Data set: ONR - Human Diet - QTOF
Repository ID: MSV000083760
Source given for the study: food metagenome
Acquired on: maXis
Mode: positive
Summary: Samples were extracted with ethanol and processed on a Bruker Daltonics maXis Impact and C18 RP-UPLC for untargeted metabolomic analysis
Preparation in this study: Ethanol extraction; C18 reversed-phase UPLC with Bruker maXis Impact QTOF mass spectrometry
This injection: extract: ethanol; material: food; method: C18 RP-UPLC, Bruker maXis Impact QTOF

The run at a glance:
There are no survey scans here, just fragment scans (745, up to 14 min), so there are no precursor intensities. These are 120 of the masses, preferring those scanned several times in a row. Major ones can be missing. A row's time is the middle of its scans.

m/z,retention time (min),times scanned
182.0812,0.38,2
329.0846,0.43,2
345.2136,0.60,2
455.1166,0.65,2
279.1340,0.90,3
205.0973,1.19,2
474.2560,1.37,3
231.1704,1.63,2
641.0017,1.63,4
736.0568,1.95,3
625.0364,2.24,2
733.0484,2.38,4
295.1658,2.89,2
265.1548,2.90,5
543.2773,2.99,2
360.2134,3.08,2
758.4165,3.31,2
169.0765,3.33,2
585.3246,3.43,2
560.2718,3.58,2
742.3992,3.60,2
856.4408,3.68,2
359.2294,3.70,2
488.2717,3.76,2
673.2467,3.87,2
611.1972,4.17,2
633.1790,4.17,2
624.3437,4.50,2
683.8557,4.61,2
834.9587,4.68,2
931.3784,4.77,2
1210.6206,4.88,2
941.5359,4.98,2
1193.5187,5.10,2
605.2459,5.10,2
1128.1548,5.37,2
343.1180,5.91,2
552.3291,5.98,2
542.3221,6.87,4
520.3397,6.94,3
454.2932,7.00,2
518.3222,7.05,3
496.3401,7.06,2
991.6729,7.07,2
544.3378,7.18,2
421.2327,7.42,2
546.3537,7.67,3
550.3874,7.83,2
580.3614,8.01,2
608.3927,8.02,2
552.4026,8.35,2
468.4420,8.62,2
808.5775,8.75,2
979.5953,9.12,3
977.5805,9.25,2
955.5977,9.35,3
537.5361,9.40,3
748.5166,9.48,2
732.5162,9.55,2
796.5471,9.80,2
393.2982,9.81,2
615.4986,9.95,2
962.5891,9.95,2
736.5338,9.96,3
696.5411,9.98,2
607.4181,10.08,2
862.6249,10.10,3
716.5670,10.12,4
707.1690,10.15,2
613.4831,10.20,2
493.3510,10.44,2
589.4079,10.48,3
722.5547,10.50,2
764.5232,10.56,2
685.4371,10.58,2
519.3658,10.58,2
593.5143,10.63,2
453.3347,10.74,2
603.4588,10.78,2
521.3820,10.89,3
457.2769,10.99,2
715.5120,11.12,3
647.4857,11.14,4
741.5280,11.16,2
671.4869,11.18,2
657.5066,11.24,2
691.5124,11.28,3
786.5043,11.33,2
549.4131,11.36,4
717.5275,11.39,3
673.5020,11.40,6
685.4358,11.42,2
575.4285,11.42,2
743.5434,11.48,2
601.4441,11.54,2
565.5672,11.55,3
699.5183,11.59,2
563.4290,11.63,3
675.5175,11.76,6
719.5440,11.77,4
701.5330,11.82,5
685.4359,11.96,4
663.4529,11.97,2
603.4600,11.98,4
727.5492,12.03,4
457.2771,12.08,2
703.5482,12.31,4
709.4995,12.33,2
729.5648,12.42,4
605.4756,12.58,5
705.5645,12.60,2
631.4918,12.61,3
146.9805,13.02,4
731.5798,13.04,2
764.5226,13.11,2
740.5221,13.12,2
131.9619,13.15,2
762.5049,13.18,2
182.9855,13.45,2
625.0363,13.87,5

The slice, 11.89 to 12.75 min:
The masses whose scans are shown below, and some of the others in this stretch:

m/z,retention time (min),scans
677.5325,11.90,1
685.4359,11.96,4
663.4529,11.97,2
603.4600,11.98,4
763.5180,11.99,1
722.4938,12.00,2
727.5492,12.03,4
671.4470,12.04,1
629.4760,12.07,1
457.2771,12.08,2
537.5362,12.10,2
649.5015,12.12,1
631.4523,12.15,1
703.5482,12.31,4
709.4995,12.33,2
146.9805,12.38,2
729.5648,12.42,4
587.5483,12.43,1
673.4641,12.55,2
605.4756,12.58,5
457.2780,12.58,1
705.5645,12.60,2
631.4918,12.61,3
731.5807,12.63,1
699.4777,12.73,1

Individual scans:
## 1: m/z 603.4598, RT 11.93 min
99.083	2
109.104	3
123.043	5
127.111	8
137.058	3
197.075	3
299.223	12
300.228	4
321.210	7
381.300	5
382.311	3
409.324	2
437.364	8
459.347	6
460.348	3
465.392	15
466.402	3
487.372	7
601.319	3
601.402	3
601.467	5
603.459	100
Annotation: Ion formula probably C35H64NaO6+.
Fragment ions:
  m/z 603.459 C35H64NaO6+ precursor
  m/z 465.392 C27H54NaO4+
  m/z 459.347 C27H48NaO4+
  m/z 437.364 C27H49O4+
  m/z 381.300 C23H41O4+
  m/z 299.223 C17H31O4+
  m/z 137.058 C6H10NaO2+
  m/z 127.111 C8H15O+

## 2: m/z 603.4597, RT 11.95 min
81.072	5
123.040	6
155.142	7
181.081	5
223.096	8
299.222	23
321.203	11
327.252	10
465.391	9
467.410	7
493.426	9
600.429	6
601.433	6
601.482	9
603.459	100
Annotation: Ion formula probably C35H64NaO6+.
Fragment ions:
  m/z 603.459 C35H64NaO6+ precursor
  m/z 493.426 C31H57O4+
  m/z 467.410 C29H55O4+
  m/z 465.391 C27H54NaO4+
  m/z 327.252 C17H36NaO4+
  m/z 299.222 C17H31O4+
  m/z 223.096 C12H15O4+
  m/z 155.142 C10H19O+

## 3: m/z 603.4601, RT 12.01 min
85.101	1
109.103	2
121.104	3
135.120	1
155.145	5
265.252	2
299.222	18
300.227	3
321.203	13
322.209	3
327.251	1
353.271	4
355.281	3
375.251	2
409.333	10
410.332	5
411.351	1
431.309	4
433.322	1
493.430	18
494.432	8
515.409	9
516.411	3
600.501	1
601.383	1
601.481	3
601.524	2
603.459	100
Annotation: The ion is C35H64NaO6+.

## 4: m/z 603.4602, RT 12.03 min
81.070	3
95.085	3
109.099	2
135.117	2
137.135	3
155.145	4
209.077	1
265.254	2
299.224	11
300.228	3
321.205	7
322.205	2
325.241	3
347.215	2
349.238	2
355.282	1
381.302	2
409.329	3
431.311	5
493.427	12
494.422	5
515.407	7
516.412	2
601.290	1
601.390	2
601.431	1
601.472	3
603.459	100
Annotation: Ion formula probably C35H64NaO6+. This spectrum alone may not be enough to confirm it.

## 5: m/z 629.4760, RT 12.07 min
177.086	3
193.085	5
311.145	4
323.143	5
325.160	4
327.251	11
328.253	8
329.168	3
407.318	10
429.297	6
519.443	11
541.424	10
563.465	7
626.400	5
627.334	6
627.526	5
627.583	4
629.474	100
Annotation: Ion formula probably C37H66NaO6+. A better scan would help confirm this.

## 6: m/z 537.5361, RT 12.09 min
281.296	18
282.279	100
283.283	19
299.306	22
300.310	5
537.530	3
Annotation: [M+H]+ of C34H68N2O2; a weak lead is N-[2-(hexadecanoylamino)ethyl]hexadecanamide, CCCCCCCCCCCCCCCC(=O)NCCNC(=O)CCCCCCCCCCCCCCC or something close to it. Confidence 0.68. Class: Fatty Acyls.
Fragment ions:
  m/z 537.530 C34H69N2O2+ precursor
  m/z 299.306 C18H39N2O+
  m/z 282.279 C18H36NO+
  m/z 281.296 C18H37N2+

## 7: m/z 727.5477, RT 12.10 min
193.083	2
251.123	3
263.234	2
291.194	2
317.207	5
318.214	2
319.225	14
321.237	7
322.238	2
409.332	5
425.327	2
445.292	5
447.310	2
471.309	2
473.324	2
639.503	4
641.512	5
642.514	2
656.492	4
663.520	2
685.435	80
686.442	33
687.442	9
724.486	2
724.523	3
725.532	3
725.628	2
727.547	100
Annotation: Ion formula probably C43H76NaO7+.

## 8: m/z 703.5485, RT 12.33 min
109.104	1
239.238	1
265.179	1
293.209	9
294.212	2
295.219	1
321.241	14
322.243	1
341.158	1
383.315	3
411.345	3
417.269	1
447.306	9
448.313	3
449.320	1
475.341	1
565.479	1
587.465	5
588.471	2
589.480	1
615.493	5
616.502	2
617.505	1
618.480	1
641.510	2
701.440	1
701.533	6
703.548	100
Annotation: Ion formula probably C41H76NaO7+.
Fragment ions:
  m/z 703.548 C41H76NaO7+ precursor
  m/z 589.480 C35H66NaO5+
  m/z 587.465 C35H64NaO5+
  m/z 475.341 C27H48NaO5+
  m/z 411.345 C23H48NaO4+
  m/z 383.315 C23H43O4+
  m/z 341.158 C15H26NaO7+
  m/z 321.241 C18H34NaO3+
  m/z 293.209 C16H30NaO3+
  m/z 265.179 C16H25O3+
  m/z 239.238 C16H31O+

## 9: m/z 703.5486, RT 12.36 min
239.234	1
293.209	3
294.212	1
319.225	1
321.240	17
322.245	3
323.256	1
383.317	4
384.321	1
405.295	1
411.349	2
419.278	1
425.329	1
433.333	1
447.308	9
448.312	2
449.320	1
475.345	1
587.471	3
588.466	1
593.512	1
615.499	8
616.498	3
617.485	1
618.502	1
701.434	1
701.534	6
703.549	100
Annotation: Ion formula probably C41H76NaO7+.
Fragment ions:
  m/z 703.549 C41H76NaO7+ precursor
  m/z 615.499 C39H67O5+
  m/z 593.512 C35H70NaO5+
  m/z 447.308 C25H44NaO5+
  m/z 433.333 C27H45O4+
  m/z 419.278 C23H40NaO5+
  m/z 411.349 C25H47O4+
  m/z 383.317 C23H43O4+
  m/z 321.240 C18H34NaO3+
  m/z 319.225 C18H32NaO3+
  m/z 293.209 C16H30NaO3+

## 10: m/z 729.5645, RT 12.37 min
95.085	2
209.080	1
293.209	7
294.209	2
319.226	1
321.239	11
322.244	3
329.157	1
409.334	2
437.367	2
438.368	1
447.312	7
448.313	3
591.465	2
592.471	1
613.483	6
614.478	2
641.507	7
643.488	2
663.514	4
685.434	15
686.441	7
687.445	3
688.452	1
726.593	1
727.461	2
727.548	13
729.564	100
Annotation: Ion formula probably C43H78NaO7+. A better scan would help confirm this.

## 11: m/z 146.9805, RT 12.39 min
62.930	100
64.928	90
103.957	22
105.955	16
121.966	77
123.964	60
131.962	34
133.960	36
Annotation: Reads as inorganic or metal-containing ion. Confidence 0.80.

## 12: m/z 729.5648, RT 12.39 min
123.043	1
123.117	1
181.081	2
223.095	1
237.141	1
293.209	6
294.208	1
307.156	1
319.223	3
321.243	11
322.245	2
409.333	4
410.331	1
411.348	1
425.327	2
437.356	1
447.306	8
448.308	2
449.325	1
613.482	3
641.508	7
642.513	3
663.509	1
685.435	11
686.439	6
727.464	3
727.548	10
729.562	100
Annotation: Ion formula probably C43H78NaO7+.

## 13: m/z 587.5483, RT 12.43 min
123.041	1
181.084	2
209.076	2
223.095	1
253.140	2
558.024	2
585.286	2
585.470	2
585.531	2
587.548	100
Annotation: The ion is C36H72N2NaO2+. This ion alone may not settle the call.

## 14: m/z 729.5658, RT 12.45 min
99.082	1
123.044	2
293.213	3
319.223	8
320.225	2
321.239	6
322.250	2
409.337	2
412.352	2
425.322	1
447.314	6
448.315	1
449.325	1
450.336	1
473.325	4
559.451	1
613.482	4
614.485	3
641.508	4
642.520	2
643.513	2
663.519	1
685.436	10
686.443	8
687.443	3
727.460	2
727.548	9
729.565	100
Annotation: Ion formula probably C43H78NaO7+. A better scan would help confirm this.

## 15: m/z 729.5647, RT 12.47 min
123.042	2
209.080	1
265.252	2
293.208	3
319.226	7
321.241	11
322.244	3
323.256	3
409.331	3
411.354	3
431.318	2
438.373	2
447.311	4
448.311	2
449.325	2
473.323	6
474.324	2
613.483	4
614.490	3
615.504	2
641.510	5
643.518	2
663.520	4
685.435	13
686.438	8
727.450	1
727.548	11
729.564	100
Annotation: Ion formula probably C43H78NaO7+. A better scan would help confirm this.

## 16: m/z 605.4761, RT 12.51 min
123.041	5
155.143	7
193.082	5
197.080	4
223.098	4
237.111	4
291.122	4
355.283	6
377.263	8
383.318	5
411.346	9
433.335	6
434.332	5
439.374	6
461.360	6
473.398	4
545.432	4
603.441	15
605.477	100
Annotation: Ion formula probably C35H66NaO6+.

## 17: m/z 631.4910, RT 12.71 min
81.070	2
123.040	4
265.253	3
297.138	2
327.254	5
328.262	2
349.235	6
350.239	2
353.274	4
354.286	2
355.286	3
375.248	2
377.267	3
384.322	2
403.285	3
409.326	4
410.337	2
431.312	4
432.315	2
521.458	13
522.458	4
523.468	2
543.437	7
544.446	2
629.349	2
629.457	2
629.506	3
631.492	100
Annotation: C37H68NaO6+; most likely C37H68O6 as [M+Na]+. No structure assigned.

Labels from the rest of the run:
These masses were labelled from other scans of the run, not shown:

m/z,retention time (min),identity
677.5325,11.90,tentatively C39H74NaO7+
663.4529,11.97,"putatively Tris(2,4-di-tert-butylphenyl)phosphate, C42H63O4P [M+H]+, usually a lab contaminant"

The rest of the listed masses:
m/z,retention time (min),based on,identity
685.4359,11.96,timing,"probably [M+Na]+ of the molecule that gives 663.4529 (putatively Tris(2,4-di-tert-butylphenyl)phosphate), usually a lab contaminant"
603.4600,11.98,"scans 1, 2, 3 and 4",tentatively C35H64NaO6+
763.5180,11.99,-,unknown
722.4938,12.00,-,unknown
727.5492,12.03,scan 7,tentatively C43H76NaO7+
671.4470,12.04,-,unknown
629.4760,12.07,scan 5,tentatively C37H66NaO6+
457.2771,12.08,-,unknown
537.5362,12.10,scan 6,"tentatively N-[2-(hexadecanoylamino)ethyl]hexadecanamide or an isomer, C34H68N2O2 [M+H]+, usually a lab contaminant"
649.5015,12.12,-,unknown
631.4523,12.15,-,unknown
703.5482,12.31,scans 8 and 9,tentatively C41H76NaO7+
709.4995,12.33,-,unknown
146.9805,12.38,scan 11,probably an inorganic or metal-containing ion
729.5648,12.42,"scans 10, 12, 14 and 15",tentatively C43H78NaO7+
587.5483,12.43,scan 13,probably C36H72N2NaO2+
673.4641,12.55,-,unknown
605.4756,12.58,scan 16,tentatively C35H66NaO6+
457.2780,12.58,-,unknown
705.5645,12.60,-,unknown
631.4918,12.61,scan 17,probably C37H68O6 [M+Na]+
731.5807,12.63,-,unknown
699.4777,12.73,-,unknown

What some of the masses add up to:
- At 11.97 min, 2 masses probably come from one molecule, putatively Tris(2,4-di-tert-butylphenyl)phosphate (C42H63O4P), usually a lab contaminant: 663.4529 [M+H]+ and 685.4359 [M+Na]+.